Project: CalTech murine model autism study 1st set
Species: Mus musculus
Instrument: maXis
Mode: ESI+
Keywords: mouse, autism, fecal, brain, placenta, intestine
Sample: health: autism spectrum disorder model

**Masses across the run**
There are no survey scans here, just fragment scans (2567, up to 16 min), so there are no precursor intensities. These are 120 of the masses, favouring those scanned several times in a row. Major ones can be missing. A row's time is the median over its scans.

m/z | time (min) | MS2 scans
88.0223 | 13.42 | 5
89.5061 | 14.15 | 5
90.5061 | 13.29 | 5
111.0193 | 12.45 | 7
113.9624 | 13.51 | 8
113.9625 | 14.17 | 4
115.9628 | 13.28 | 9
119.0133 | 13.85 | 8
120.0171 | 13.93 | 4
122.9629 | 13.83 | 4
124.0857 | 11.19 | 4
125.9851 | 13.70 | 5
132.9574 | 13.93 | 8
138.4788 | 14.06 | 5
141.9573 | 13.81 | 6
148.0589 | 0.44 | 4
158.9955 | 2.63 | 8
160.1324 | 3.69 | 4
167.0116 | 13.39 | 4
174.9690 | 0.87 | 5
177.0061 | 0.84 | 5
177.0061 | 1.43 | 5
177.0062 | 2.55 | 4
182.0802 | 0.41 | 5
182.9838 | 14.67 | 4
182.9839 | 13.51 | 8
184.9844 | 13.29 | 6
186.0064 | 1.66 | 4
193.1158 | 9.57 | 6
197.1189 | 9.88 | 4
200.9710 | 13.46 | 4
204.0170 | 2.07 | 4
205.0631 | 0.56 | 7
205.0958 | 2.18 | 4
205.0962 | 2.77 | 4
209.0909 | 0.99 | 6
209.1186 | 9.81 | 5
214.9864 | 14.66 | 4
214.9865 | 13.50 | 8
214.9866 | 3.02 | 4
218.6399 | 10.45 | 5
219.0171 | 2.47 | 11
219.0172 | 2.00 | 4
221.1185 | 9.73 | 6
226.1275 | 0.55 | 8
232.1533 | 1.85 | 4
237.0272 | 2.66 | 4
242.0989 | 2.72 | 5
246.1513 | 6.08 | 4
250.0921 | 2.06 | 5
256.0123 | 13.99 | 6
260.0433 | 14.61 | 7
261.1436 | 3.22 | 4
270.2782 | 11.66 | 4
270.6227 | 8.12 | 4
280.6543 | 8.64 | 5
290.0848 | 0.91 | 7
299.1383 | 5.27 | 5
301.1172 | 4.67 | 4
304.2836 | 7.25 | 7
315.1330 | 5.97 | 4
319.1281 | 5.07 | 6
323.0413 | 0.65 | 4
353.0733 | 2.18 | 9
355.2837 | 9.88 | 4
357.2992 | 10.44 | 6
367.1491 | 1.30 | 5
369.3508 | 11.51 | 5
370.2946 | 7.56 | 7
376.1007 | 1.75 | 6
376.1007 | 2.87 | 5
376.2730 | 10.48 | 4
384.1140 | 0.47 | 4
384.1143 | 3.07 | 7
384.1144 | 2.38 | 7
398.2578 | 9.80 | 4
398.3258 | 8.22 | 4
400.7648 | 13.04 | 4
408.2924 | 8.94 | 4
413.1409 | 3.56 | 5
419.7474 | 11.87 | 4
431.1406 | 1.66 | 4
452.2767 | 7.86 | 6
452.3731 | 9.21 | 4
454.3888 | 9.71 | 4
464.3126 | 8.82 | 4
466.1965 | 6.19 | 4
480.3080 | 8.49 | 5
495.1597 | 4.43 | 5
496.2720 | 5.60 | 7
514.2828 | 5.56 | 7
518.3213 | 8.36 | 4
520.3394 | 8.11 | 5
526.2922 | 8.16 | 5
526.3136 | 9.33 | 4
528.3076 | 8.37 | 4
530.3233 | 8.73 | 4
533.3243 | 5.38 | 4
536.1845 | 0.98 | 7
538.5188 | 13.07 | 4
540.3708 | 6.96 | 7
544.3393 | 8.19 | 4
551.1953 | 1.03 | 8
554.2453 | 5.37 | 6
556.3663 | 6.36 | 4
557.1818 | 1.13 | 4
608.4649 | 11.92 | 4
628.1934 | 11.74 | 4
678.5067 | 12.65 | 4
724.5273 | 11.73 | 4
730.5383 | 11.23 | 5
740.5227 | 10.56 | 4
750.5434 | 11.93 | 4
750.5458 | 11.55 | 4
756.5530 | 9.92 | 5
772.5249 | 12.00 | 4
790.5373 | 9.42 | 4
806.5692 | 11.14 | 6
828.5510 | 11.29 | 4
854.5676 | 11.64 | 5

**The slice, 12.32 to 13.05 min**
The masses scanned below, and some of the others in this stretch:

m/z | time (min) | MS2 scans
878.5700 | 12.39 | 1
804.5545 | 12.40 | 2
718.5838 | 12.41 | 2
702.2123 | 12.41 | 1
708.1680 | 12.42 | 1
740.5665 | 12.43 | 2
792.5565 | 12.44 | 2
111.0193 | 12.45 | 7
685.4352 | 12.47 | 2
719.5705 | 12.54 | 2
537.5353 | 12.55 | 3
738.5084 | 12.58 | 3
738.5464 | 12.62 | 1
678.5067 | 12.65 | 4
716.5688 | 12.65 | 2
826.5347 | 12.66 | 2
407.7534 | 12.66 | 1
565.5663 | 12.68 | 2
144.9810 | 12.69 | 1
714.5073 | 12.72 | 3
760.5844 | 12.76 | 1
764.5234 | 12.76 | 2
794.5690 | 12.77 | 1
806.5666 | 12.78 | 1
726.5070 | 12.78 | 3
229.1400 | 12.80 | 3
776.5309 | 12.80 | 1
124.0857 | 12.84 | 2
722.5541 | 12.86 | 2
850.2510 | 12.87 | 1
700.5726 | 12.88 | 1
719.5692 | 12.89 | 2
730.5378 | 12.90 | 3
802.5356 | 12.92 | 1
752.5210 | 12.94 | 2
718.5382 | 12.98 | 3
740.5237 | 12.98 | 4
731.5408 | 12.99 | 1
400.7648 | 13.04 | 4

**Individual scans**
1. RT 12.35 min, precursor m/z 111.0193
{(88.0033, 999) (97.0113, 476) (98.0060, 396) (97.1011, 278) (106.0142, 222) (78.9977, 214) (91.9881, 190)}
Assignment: Composition C2H8O3P+; not identified further. This scan alone may not settle the call. Some main peaks are unassigned, so the spectrum may be mixed.

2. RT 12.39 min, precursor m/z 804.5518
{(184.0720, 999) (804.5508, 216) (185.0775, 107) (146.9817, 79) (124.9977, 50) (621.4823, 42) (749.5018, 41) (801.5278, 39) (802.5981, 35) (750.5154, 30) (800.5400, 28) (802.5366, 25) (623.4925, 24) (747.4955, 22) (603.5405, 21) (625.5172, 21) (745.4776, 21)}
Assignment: Lipid PC 38:7 (C46H78NO8P, [M+H]+); chains and positions are not fixed.
Assigned peaks: m/z 804.5508 C46H79NO8P+ (precursor); m/z 749.5018 C43H74O8P+ (loss of C3H5N); m/z 184.0720 C5H15NO4P+

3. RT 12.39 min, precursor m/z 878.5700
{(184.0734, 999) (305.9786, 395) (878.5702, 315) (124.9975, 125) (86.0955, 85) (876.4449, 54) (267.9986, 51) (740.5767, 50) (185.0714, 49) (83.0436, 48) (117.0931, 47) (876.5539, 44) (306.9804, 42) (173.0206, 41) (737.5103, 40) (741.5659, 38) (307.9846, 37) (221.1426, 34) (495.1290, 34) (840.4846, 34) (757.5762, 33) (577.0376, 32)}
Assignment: PC 44:12, C52H80NO8P, [M+H]+; phosphatidylcholine by its class-specific fragments. Sum composition; the individual chains are not resolved.
Assigned peaks: m/z 878.5702 C52H81NO8P+ (precursor); m/z 267.9986 C10H7NO6P+; m/z 173.0206 C3H10O6P+; m/z 86.0955 C5H12N+

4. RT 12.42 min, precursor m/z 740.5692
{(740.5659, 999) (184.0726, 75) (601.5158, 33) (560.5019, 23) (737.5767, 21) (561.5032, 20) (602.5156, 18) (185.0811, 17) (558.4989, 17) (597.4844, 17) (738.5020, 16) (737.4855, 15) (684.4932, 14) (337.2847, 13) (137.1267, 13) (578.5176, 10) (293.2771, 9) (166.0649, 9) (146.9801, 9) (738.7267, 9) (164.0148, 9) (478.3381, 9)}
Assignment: Precursor loses C6H10O5 to 578.5176, C6H12O6 to 560.5019.

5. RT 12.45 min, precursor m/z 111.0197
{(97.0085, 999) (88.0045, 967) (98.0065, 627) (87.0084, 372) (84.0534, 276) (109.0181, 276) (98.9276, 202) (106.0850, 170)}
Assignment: Composition C2H8O3P+; not identified further. This scan alone may not settle the call. Some main peaks are unassigned, so the spectrum may be mixed.

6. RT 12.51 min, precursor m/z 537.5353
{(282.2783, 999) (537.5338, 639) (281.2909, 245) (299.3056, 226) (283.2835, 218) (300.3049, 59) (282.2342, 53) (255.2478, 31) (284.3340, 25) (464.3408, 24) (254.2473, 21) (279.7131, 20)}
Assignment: Tentatively N-[2-(hexadecanoylamino)ethyl]hexadecanamide, CCCCCCCCCCCCCCCC(=O)NCCNC(=O)CCCCCCCCCCCCCCC or a related isomer (C34H68N2O2, [M+H]+). Likely class: Fatty Acyls.
Assigned peaks: m/z 537.5338 C34H69N2O2+ (precursor); m/z 299.3056 C18H39N2O+; m/z 282.2783 C18H36NO+

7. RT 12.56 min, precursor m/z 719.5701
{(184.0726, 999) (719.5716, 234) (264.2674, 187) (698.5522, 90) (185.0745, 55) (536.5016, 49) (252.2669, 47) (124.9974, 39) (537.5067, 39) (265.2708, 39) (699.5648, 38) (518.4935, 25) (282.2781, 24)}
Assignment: C39H80N2O7P+; most likely C39H79N2O7P as [M+H]+. No structure assigned. This scan alone may not settle the call.
Assigned peaks: m/z 536.5016 C34H66NO3+ (loss of C5H14NO4P); m/z 264.2674 C18H34N+; m/z 252.2669 C17H34N+; m/z 184.0726 C5H15NO4P+

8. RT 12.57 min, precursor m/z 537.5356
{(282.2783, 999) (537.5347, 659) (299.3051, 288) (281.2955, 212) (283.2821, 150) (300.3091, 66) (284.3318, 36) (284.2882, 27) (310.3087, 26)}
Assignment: Tentatively N-[2-(hexadecanoylamino)ethyl]hexadecanamide, CCCCCCCCCCCCCCCC(=O)NCCNC(=O)CCCCCCCCCCCCCCC or a related isomer (C34H68N2O2, [M+H]+). Likely class: Fatty Acyls.
Assigned peaks: m/z 537.5347 C34H69N2O2+ (precursor); m/z 299.3051 C18H39N2O+; m/z 282.2783 C18H36NO+

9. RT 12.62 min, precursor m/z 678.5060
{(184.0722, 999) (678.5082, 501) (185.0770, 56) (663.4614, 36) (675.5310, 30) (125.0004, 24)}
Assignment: [M+H]+ of PC 28:0, C36H72NO8P (rule-based lipid annotation). Sum composition; the individual chains are not resolved.
Assigned peaks: m/z 678.5082 C36H73NO8P+ (precursor); m/z 184.0722 C5H15NO4P+

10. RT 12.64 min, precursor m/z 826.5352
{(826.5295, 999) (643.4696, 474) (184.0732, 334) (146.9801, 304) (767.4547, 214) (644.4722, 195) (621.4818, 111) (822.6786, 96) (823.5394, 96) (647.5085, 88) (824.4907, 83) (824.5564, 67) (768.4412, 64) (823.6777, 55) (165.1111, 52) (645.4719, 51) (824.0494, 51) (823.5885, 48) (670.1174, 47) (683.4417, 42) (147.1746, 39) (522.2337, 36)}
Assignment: Likely the lipid PC 40:10 (C48H76NO8P, [M+H]+).
Assigned peaks: m/z 826.5295 C48H77NO8P+ (precursor); m/z 767.4547 C45H68O8P+ (loss of C3H9N); m/z 683.4417 C41H64O6P+ (loss of C7H13NO2); m/z 165.1111 C7H17O4+

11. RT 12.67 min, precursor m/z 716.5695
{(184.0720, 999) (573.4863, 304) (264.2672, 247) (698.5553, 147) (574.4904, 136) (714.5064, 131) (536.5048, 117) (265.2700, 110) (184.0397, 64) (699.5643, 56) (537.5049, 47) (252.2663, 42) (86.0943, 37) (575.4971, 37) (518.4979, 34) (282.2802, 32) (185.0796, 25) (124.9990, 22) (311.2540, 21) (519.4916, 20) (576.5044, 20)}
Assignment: Precursor loses H2O to 698.5553, C6H12O6 to 536.5048. Candidate ion formulas, none certain: C42H80NNaO4P+, score 0.10.

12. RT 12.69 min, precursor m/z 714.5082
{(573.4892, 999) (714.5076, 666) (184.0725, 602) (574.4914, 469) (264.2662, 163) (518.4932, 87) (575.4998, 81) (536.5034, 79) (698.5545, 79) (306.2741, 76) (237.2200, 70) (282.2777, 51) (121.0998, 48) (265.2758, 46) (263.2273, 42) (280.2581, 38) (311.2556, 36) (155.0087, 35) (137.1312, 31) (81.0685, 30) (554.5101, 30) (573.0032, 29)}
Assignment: Composition C39H73NO8P+; not identified further. Likely class: Glycerophospholipids.
Assigned peaks: m/z 714.5076 C39H73NO8P+ (precursor); m/z 575.4998 C37H67O4+ (loss of C2H6NO4P); m/z 282.2777 C18H36NO+; m/z 264.2662 C18H34N+; m/z 237.2200 C16H29O+; m/z 184.0725 C5H15NO4P+; m/z 121.0998 C9H13+

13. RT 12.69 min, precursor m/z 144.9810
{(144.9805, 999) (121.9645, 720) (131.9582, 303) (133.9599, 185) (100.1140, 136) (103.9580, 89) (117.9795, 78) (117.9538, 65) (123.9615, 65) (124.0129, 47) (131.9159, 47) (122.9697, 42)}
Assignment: Reads as inorganic or metal-containing ion.

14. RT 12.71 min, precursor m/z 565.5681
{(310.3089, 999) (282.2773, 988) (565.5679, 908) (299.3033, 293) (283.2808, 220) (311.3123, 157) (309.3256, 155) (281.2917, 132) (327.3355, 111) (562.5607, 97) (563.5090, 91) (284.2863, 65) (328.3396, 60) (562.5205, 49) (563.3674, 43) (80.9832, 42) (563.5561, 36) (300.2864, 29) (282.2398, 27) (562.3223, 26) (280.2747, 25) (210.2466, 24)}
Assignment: Candidate ion formulas, none certain: C36H73N2O2+, score 0.18.

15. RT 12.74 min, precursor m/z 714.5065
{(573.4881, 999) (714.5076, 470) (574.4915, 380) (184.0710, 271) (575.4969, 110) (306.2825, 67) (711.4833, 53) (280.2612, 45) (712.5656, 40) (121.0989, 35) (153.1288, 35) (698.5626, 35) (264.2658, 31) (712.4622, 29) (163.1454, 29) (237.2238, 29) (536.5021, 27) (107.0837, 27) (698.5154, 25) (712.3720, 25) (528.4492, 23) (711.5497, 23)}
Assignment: Composition C39H73NO8P+; not identified further.
Assigned peaks: m/z 714.5076 C39H73NO8P+ (precursor); m/z 573.4881 C37H65O4+ (loss of C2H8NO4P); m/z 280.2612 C18H34NO+; m/z 184.0710 C5H15NO4P+

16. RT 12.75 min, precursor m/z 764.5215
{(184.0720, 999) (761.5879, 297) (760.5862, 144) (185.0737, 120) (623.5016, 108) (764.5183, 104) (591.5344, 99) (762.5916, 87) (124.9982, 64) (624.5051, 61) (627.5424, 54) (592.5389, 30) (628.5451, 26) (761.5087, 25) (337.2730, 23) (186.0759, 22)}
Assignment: Composition C43H75NO8P+; not identified further.
Assigned peaks: m/z 764.5183 C43H75NO8P+ (precursor); m/z 624.5051 C37H71NO4P+ (loss of C6H4O4); m/z 623.5016 C41H67O4+ (loss of C2H8NO4P); m/z 184.0720 C5H15NO4P+; m/z 124.9982 C2H6O4P+

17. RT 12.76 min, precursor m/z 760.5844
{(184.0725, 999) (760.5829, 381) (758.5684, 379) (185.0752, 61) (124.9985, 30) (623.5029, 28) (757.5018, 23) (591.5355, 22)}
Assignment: [M+H]+ of PC 34:1, C42H82NO8P (rule-based lipid annotation). Sum composition; the individual chains are not resolved.
Assigned peaks: m/z 760.5829 C42H83NO8P+ (precursor); m/z 184.0725 C5H15NO4P+

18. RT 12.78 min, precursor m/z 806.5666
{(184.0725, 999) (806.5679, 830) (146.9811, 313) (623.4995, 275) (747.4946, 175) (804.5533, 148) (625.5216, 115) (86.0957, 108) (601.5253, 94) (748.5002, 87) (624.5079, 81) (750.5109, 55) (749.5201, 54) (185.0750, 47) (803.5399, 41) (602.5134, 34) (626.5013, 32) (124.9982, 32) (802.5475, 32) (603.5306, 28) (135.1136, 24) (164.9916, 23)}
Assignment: C46H81NO8P+; most likely C46H80NO8P as [M+H]+. No structure assigned. Likely class: Glycerophospholipids.
Assigned peaks: m/z 806.5679 C46H81NO8P+ (precursor); m/z 747.4946 C43H72O8P+ (loss of C3H9N); m/z 601.5253 C36H74O4P+; m/z 184.0725 C5H15NO4P+; m/z 86.0957 C5H12N+

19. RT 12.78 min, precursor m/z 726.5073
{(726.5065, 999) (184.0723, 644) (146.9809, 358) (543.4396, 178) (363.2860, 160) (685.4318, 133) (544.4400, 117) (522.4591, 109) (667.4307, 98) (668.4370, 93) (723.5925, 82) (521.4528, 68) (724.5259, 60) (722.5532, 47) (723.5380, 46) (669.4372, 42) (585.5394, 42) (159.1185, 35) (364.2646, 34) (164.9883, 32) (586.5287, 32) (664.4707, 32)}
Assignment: C40H73NO8P+; most likely C40H72NO8P as [M+H]+. No structure assigned. Likely class: Glycerophospholipids. This scan alone may not settle the call.
Assigned peaks: m/z 726.5065 C40H73NO8P+ (precursor); m/z 668.4370 C37H65O8P+•; m/z 667.4307 C37H64O8P+ (loss of C3H9N); m/z 543.4396 C35H59O4+ (loss of C5H14NO4P); m/z 522.4591 C29H65NO4P+; m/z 521.4528 C33H61O4+; m/z 363.2860 C23H39O3+; m/z 184.0723 C5H15NO4P+

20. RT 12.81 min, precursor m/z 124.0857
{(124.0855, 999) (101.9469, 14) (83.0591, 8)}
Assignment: Composition C6H10N3+; not identified further. This scan alone may not settle the call.

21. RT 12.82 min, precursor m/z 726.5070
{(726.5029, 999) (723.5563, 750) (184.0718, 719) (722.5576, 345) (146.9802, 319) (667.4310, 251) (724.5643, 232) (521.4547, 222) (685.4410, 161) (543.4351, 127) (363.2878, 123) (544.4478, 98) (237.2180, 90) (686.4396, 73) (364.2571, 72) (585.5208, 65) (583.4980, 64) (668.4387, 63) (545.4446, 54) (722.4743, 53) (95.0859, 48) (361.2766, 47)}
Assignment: Composition C40H73NO8P+; not identified further.

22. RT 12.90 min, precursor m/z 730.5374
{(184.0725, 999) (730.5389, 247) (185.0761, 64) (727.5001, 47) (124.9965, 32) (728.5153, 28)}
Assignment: Level 3: PC 32:2 | C40H76NO8P | [M+H]+.
Assigned peaks: m/z 730.5389 C40H77NO8P+ (precursor); m/z 184.0725 C5H15NO4P+

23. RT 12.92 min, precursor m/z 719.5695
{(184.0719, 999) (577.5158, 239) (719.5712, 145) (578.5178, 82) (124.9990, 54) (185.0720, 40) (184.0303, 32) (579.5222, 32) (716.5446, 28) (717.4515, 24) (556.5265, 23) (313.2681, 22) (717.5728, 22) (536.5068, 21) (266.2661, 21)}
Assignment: C39H80N2O7P+; most likely C39H79N2O7P as [M+H]+. No structure assigned.
Assigned peaks: m/z 719.5712 C39H80N2O7P+ (precursor); m/z 184.0719 C5H15NO4P+; m/z 124.9990 C2H6O4P+

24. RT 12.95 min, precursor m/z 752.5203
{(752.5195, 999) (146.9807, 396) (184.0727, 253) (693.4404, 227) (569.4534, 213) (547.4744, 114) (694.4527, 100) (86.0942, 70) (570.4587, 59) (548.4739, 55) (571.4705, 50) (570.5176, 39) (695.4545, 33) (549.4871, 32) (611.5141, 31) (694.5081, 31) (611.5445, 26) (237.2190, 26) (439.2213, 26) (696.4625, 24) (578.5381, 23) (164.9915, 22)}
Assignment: Comes out with scan 22, and together they fit one molecule, C40H76NO8P, as [M+H]+ there and [M+Na]+ here. That would make the ion C40H76NNaO8P+.
Assigned peaks: m/z 752.5195 C40H76NNaO8P+ (precursor); m/z 694.4527 C37H68NaO8P+•; m/z 146.9807 C2H5NaO4P+

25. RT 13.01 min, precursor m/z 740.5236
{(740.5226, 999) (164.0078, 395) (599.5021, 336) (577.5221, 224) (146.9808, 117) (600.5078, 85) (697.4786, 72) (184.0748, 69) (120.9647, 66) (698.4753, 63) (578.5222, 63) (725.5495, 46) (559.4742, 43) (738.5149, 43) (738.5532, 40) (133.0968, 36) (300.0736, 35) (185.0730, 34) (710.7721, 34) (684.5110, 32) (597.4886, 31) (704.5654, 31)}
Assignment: Precursor loses C3H6 to 698.4753, C2H8NO4P to 599.5021.

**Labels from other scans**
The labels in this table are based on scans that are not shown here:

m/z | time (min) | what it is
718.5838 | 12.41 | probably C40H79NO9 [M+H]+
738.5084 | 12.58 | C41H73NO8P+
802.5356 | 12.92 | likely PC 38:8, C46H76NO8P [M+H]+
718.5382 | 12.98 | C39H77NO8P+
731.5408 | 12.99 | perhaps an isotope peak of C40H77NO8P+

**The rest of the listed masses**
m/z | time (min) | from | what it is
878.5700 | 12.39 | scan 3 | PC 44:12, C52H80NO8P [M+H]+
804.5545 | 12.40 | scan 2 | PC 38:7, C46H78NO8P [M+H]+
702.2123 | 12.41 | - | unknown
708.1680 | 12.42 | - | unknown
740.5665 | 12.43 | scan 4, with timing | probably [M+Na]+ of the molecule that gives 718.5838 (C40H79NO9)
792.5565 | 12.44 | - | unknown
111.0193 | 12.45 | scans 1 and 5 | probably C2H8O3P+ (the spectrum may be mixed)
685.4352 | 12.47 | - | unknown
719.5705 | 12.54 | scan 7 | probably C39H79N2O7P [M+H]+
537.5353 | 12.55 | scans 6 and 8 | tentatively N-[2-(hexadecanoylamino)ethyl]hexadecanamide or an isomer, C34H68N2O2 [M+H]+, usually a lab contaminant
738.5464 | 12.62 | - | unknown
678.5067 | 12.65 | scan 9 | PC 28:0, C36H72NO8P [M+H]+
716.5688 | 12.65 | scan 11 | unknown
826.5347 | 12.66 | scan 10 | likely PC 40:10, C48H76NO8P [M+H]+
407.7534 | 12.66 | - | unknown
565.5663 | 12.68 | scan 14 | unknown
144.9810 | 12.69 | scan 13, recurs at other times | probably an inorganic or metal-containing ion (perhaps background, or a peak's tail)
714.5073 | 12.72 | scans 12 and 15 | C39H73NO8P+
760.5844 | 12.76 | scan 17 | PC 34:1, C42H82NO8P [M+H]+
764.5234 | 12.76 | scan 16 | C43H75NO8P+
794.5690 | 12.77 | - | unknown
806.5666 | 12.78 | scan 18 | probably C46H80NO8P [M+H]+
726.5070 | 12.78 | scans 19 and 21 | probably C40H72NO8P [M+H]+
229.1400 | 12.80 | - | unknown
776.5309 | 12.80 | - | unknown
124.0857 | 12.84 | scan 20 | probably C6H10N3+
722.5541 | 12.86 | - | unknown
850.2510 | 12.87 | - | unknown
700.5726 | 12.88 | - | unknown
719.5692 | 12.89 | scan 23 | probably C39H79N2O7P [M+H]+
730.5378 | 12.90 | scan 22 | PC 32:2, C40H76NO8P [M+H]+
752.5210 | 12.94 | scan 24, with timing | probably [M+Na]+ of the molecule that gives 730.5378 (PC 32:2)
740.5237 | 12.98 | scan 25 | unknown
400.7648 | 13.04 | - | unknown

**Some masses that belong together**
- At 12.41 min, 2 masses probably come from one molecule, C40H79NO9: 718.5838 [M+H]+ and 740.5665 [M+Na]+.
- At 12.90 min, 2 masses probably come from one molecule, PC 32:2 (C40H76NO8P): 730.5378 [M+H]+ and 752.5210 [M+Na]+.